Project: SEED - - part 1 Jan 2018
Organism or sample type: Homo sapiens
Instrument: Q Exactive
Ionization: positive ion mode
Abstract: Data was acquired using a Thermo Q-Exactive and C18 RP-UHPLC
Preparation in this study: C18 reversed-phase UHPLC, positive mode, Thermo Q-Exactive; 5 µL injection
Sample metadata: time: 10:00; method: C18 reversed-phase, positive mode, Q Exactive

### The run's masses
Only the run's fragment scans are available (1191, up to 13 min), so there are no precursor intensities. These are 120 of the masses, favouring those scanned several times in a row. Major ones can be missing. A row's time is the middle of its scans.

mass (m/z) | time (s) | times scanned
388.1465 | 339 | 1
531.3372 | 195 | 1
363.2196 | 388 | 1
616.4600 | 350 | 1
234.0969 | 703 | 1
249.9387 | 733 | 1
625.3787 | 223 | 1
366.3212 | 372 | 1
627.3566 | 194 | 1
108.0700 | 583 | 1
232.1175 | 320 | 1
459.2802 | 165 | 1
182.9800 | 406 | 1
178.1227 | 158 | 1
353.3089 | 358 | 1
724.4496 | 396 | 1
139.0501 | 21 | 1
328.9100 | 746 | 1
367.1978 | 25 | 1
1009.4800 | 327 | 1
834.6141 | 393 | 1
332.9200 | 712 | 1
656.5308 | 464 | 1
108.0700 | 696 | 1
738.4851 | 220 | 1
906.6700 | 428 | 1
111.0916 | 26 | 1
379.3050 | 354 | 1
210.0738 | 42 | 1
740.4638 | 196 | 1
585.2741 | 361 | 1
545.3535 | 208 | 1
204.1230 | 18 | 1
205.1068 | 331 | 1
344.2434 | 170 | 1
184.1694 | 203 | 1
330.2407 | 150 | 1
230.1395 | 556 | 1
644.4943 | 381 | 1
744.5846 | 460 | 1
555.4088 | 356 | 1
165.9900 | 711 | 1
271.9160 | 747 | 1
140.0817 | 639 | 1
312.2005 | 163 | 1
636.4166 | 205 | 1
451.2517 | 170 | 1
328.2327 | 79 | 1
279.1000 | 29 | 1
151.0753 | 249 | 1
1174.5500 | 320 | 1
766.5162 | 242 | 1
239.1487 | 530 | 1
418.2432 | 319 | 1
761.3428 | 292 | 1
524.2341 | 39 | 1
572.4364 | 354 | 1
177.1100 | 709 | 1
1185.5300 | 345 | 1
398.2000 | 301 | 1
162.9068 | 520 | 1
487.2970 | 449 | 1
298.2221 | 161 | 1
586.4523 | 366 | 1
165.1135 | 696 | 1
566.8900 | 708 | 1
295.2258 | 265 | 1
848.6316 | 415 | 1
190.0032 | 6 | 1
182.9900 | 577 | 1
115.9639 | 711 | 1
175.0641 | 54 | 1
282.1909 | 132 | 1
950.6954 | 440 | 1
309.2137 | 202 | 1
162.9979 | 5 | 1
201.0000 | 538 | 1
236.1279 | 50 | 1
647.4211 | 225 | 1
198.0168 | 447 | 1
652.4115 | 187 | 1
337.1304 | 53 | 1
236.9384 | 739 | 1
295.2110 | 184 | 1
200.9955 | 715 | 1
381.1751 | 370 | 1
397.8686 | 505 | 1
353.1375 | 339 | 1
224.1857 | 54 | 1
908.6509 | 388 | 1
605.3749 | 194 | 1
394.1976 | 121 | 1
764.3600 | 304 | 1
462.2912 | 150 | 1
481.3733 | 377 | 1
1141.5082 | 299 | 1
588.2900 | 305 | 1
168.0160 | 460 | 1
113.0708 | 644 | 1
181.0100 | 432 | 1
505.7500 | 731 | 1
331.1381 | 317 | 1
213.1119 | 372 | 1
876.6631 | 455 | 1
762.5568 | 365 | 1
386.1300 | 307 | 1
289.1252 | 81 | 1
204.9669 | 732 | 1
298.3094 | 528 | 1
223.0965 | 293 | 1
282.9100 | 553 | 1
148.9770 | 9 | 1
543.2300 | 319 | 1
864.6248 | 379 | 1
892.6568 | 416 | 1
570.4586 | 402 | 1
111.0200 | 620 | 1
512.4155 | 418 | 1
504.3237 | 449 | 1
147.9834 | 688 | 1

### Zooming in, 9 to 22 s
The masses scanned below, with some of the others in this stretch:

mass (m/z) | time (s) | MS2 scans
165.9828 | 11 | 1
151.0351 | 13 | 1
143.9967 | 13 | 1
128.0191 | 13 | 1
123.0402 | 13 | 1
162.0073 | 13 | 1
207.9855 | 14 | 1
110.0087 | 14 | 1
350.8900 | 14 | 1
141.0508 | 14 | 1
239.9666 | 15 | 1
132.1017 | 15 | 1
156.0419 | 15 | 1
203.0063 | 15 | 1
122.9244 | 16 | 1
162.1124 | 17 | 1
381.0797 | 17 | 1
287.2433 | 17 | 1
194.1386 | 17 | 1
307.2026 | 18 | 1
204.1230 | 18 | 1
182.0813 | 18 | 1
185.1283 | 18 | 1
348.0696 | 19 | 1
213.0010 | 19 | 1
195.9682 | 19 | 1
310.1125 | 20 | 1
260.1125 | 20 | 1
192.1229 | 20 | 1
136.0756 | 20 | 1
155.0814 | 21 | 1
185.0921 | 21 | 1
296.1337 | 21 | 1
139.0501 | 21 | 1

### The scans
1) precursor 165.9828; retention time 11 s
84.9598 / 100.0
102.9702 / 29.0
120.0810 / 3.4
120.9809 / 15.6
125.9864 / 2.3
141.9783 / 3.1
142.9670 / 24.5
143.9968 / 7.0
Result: Reads as inorganic or metal-containing ion. (p = 0.80)

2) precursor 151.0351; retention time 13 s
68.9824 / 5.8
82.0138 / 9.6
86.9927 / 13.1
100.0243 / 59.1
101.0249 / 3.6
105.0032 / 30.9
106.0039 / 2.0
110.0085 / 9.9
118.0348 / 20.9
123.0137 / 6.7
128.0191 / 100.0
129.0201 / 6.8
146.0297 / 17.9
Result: Probably not a sample metabolite as such: magnesium adduct ion, MgC5H7N2O2+. (p = 0.79)

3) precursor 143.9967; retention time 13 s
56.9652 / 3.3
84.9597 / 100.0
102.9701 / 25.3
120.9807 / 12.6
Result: Probably not a sample metabolite as such: calcium adduct ion, CaC4H5N2Na+. (p = 0.80)

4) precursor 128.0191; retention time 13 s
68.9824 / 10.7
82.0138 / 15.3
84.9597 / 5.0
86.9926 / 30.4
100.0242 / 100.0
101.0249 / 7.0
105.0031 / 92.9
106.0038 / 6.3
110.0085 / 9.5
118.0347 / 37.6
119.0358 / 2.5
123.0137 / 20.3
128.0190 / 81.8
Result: Probably not a sample metabolite as such: magnesium adduct ion, MgC3H6NO3+. (p = 0.73)

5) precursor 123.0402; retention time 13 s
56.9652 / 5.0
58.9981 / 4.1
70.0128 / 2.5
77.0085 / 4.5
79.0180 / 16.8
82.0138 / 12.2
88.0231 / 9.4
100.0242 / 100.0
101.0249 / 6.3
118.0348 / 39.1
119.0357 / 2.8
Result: Probably not a sample metabolite as such: magnesium adduct ion, MgC4H7N2O+. (p = 0.87)

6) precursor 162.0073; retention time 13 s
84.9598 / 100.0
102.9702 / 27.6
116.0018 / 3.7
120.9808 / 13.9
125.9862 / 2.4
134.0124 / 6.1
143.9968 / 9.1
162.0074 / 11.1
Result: Reads as inorganic or metal-containing ion. (p = 0.80)

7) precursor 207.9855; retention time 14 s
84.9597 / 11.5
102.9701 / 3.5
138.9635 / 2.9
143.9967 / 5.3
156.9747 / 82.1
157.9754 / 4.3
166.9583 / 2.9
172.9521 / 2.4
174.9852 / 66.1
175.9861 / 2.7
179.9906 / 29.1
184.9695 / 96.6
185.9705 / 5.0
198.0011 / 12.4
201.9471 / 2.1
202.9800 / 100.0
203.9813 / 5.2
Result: Reads as inorganic or metal-containing ion. (p = 0.80)

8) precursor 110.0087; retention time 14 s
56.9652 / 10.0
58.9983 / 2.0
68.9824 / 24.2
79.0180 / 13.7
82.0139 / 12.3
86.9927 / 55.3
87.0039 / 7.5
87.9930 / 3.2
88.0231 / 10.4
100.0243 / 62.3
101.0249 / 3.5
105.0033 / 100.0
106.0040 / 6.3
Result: Probably not a sample metabolite as such: magnesium adduct ion, MgC3H4NO2+. (p = 0.88)

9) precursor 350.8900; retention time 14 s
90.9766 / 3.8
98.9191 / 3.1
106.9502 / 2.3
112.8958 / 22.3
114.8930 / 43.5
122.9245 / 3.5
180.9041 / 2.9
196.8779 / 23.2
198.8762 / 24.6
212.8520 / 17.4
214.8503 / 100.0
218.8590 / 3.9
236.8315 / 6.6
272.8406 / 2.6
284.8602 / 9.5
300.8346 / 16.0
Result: Reads as inorganic or metal-containing ion. (p = 0.80)

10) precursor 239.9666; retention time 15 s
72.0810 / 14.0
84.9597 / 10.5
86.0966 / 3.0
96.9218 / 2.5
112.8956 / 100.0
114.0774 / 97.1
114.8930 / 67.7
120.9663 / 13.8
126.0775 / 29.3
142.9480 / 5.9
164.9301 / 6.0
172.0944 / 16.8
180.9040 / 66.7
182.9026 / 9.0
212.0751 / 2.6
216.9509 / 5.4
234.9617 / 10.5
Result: Reads as inorganic or metal-containing ion. (p = 0.65)

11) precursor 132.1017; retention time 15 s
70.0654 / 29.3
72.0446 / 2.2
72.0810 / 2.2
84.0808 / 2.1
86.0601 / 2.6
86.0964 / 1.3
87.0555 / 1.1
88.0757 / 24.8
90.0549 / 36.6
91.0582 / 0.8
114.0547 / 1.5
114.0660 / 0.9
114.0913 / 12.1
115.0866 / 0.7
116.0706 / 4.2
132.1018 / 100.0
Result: The ion is C6H14NO2+. (p = 1.00).
Peaks: m/z 70.0654 C4H8N+ loss of C2H6O2 | m/z 72.0446 C3H6NO+ loss of C3H8O | m/z 72.0810 C4H10N+ loss of C2H4O2 | m/z 84.0808 C5H10N+ loss of CH4O2 | m/z 86.0601 C4H8NO+ loss of C2H6O | m/z 88.0757 C4H10NO+ loss of C2H4O | m/z 90.0549 C3H8NO2+ loss of C3H6 | m/z 114.0913 C6H12NO+ loss of H2O | m/z 116.0706 C5H10NO2+ loss of CH4 | m/z 132.1018 C6H14NO2+ (precursor)

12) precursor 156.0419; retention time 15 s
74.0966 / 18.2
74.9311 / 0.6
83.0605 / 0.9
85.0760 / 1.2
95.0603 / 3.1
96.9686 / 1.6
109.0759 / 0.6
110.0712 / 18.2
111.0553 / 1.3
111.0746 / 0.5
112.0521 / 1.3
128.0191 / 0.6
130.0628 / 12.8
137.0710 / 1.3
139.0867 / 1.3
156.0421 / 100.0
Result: No confident formula. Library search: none.

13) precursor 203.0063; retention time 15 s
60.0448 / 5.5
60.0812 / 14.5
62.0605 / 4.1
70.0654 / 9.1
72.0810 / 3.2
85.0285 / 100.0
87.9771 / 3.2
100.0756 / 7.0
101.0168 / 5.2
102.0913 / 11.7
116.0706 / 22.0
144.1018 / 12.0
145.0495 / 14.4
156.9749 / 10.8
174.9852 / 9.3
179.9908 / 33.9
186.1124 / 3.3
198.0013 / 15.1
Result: No confident formula. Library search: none.

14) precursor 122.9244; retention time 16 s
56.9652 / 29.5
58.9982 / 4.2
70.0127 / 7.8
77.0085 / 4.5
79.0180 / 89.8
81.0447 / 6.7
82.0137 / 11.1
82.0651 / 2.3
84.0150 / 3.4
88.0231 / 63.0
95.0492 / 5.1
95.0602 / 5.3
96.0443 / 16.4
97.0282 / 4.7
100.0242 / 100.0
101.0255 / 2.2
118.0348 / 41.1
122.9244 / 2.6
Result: No confident formula. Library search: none.

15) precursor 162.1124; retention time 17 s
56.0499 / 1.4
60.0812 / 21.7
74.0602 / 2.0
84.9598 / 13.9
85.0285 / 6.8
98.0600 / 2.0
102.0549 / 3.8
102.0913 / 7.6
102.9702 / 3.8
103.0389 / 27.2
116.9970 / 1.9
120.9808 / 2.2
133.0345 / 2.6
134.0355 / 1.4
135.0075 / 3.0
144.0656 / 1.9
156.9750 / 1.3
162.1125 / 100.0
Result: The ion is C7H16NO3+. (p = 1.00).
Peaks: m/z 56.0499 C3H6N+ loss of C4H10O3 | m/z 60.0812 C3H10N+ loss of C4H6O3 | m/z 74.0602 C3H8NO+ loss of C4H8O2 | m/z 85.0285 C4H5O2+ | m/z 98.0600 C5H8NO+ | m/z 102.0549 C4H8NO2+ loss of C3H8O | m/z 102.0913 C5H12NO+ loss of C2H4O2 | m/z 103.0389 C4H7O3+ loss of C3H9N | m/z 162.1125 C7H16NO3+ (precursor)

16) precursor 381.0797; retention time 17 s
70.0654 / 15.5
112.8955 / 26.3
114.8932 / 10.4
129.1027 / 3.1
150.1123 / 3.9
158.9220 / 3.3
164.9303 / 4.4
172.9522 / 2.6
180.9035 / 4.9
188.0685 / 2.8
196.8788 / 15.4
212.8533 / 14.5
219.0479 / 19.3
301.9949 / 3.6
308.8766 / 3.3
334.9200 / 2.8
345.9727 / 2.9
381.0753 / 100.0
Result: Reads as inorganic or metal-containing ion. (p = 0.80)

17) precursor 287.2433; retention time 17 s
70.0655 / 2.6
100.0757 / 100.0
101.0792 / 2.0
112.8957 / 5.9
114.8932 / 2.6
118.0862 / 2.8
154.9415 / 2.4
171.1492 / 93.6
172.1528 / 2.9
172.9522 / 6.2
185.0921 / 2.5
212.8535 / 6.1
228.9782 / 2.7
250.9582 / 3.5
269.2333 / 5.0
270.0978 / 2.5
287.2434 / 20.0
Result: [M+H]+ of C14H30N4O2, probably N1,N12-Diacetylspermine, CC(=O)NCCCNCCCCNCCCNC(C)=O. (p = 0.71).
Ranked candidates for C14H30N4O2 [M+H]+: N1,N12-Diacetylspermine, CC(=O)NCCCNCCCCNCCCNC(C)=O (0.71) | something else (0.29)
Peaks: m/z 100.0757 C5H10NO+ (piece *CCCNC(C)=O) | m/z 171.1492 C9H19N2O+ (piece *CCCCNCCCNC(C)=O) | m/z 269.2333 C14H29N4O+ loss of H2O | m/z 287.2434 C14H31N4O2+ (precursor)

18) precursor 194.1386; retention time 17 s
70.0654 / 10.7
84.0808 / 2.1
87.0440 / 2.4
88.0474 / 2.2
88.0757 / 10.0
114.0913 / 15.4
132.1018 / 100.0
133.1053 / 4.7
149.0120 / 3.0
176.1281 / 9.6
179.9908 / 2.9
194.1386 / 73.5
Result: Ion C8H20NO4+, likely [M+H]+ of C8H19NO4; structure open. (p = 0.98).
Ranked candidates for C8H19NO4 [M+H]+: 2-[2-(2-hydroxyethoxy)ethyl-(2-hydroxyethyl)amino]ethanol, OCCOCCN(CCO)CCO (0.35) | something else (0.65)
Peaks: m/z 70.0654 C4H8N+ | m/z 88.0757 C4H10NO+ loss of C4H10O3 | m/z 114.0913 C6H12NO+ | m/z 132.1018 C6H14NO2+ loss of C2H6O2 | m/z 176.1281 C8H18NO3+ loss of H2O | m/z 194.1386 C8H20NO4+ (precursor)

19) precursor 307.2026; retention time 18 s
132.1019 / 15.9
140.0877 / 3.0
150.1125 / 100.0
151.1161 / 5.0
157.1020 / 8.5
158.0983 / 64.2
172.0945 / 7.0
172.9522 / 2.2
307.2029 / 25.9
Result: By mass alone: 157.1020 C12H13+, 150.1125 C6H16NO3+, 132.1019 C6H14NO2+. No confident formula. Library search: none.

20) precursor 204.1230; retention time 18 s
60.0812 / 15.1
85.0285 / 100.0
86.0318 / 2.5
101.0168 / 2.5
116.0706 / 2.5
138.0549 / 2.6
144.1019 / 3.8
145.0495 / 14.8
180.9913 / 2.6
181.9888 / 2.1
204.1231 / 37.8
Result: Acetylcarnitine, C9H18NO4, [M]+, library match (level 2). SMILES CC(=O)OC(CC(=O)O)C[N+](C)(C)C In shorthand, CAR 2:0.
Peaks: m/z 60.0812 C3H10N+ protonated trimethylamine | m/z 85.0285 C4H5O2+ acylcarnitine marker | m/z 144.1019 C7H14NO2+ loss of C2H4O2 | m/z 145.0495 C6H9O4+ (piece *CC(CC(=O)O)OC(C)=O) | m/z 204.1231 C9H18NO4+ (precursor)

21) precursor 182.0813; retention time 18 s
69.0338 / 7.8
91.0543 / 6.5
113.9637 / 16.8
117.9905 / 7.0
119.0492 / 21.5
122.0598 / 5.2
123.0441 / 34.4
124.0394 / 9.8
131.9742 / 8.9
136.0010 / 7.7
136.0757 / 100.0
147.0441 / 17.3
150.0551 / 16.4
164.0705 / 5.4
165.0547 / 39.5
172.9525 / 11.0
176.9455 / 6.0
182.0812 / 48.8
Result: Formula C9H11NO3, ion [M+H]+. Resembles Tyrosine (NC(Cc1ccc(O)cc1)C(=O)O) but not peak for peak; possibly an isomer.
Peaks: m/z 91.0543 C7H7+ loss of C2H5NO3 | m/z 119.0492 C8H7O+ loss of CH5NO2 | m/z 123.0441 C7H7O2+ loss of C2H5NO | m/z 136.0757 C8H10NO+ loss of CH2O2 | m/z 147.0441 C9H7O2+ loss of H2O + NH3 | m/z 165.0547 C9H9O3+ loss of NH3 | m/z 182.0812 C9H12NO3+ (precursor)

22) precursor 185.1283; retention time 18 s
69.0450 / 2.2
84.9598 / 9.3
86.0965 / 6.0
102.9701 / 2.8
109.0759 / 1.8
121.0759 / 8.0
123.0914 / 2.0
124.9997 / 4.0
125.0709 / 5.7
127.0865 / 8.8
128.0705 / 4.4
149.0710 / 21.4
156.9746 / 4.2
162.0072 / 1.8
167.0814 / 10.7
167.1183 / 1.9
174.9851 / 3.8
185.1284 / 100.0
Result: Ion C9H17N2O2+, likely [M+H]+ of C9H16N2O2; structure open.

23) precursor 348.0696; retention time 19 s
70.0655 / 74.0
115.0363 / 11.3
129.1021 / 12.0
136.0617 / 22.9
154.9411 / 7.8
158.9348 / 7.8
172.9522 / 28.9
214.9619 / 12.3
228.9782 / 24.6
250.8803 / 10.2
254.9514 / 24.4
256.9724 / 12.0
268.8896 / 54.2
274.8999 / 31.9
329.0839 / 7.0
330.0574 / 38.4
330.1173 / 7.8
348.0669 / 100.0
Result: By mass alone: 70.0655 C4H8N+. Often a marker: 70.0655 (proline immonium); isomers are possible. No confident formula. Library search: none.

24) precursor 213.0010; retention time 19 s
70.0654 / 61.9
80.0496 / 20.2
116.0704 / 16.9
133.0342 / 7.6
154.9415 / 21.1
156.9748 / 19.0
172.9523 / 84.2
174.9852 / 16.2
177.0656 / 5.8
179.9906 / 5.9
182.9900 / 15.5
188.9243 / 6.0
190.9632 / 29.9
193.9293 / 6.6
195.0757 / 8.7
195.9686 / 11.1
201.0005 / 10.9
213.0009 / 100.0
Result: Precursor loses CH2O to 182.9900. No confident formula. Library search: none.

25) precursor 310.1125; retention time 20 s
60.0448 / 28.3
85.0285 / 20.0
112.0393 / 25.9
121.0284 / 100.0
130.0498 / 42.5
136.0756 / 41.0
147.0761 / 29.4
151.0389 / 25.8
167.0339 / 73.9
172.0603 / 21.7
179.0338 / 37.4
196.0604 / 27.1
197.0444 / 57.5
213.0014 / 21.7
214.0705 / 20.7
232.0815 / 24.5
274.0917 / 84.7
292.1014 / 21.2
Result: Tentatively N-acetylneuraminate, CC(=O)NC1C(O)CC(O)(C(=O)O)OC1C(O)C(O)CO (C11H19NO9, [M+H]+). (p = 0.66).
Ranked candidates for C11H19NO9 [M+H]+: N-acetylneuraminate, CC(=O)NC1C(O)CC(O)(C(=O)O)OC1C(O)C(O)CO (0.66) | Aceneuramic acid, CC(=O)NC(C(O)CC(=O)C(=O)O)C(O)C(O)C(O)CO (0.06) | something else (0.28)
Peaks: m/z 60.0448 C2H6NO+ | m/z 85.0285 C4H5O2+ | m/z 112.0393 C5H6NO2+ loss of C6H14O7 | m/z 121.0284 C7H5O2+ | m/z 130.0498 C5H8NO3+ loss of C6H12O6 | m/z 136.0756 C8H10NO+ | m/z 151.0389 C8H7O3+ | m/z 167.0339 C8H7O4+ | m/z 172.0603 C7H10NO4+ loss of C4H10O5 | m/z 179.0338 C9H7O4+ | m/z 196.0604 C9H10NO4+ | m/z 197.0444 C9H9O5+ | m/z 214.0705 C9H12NO5+ | m/z 232.0815 C9H14NO6+ loss of C2H6O3 | m/z 274.0917 C11H16NO7+ loss of 2 H2O | m/z 292.1014 C11H18NO8+ loss of H2O

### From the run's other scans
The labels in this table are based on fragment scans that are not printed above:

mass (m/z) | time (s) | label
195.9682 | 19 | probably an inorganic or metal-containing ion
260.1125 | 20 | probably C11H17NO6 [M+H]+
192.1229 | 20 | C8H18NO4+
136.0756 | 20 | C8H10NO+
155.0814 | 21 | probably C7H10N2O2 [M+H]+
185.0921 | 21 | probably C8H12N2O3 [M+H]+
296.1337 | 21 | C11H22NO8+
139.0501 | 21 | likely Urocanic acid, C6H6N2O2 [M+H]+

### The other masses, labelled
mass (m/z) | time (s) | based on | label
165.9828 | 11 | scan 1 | probably an inorganic or metal-containing ion
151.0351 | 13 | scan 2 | probably a magnesium adduct ion
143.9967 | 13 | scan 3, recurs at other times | probably a calcium adduct ion (perhaps background, or a peak's tail)
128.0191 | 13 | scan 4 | probably a magnesium adduct ion
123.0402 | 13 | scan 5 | probably a magnesium adduct ion
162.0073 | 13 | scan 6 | probably an inorganic or metal-containing ion
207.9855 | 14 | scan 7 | probably an inorganic or metal-containing ion
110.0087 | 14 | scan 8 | probably a magnesium adduct ion
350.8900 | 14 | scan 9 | probably an inorganic or metal-containing ion
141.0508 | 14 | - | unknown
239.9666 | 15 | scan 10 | probably an inorganic or metal-containing ion
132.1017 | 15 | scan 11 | C6H14NO2+
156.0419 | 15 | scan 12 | unknown
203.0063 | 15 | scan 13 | unknown
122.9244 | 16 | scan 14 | unknown
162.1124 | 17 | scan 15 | C7H16NO3+
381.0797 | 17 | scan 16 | probably an inorganic or metal-containing ion
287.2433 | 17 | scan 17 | likely N1,N12-Diacetylspermine, C14H30N4O2 [M+H]+
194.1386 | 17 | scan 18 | probably C8H19NO4 [M+H]+
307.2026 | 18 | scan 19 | unknown
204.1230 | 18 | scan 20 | putatively Acetylcarnitine, C9H18NO4 [M]+
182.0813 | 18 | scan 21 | tentatively Tyrosine or an isomer, C9H11NO3 [M+H]+
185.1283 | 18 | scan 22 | probably C9H16N2O2 [M+H]+
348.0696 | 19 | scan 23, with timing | probably [M+K]+ of the molecule that gives 310.1125 (tentatively N-acetylneuraminate)
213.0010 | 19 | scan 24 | unknown
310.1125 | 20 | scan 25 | tentatively N-acetylneuraminate, C11H19NO9 [M+H]+

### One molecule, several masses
- At 20 s, 2 masses probably come from one molecule, tentatively N-acetylneuraminate (C11H19NO9): 310.1125 [M+H]+ and 348.0696 [M+K]+.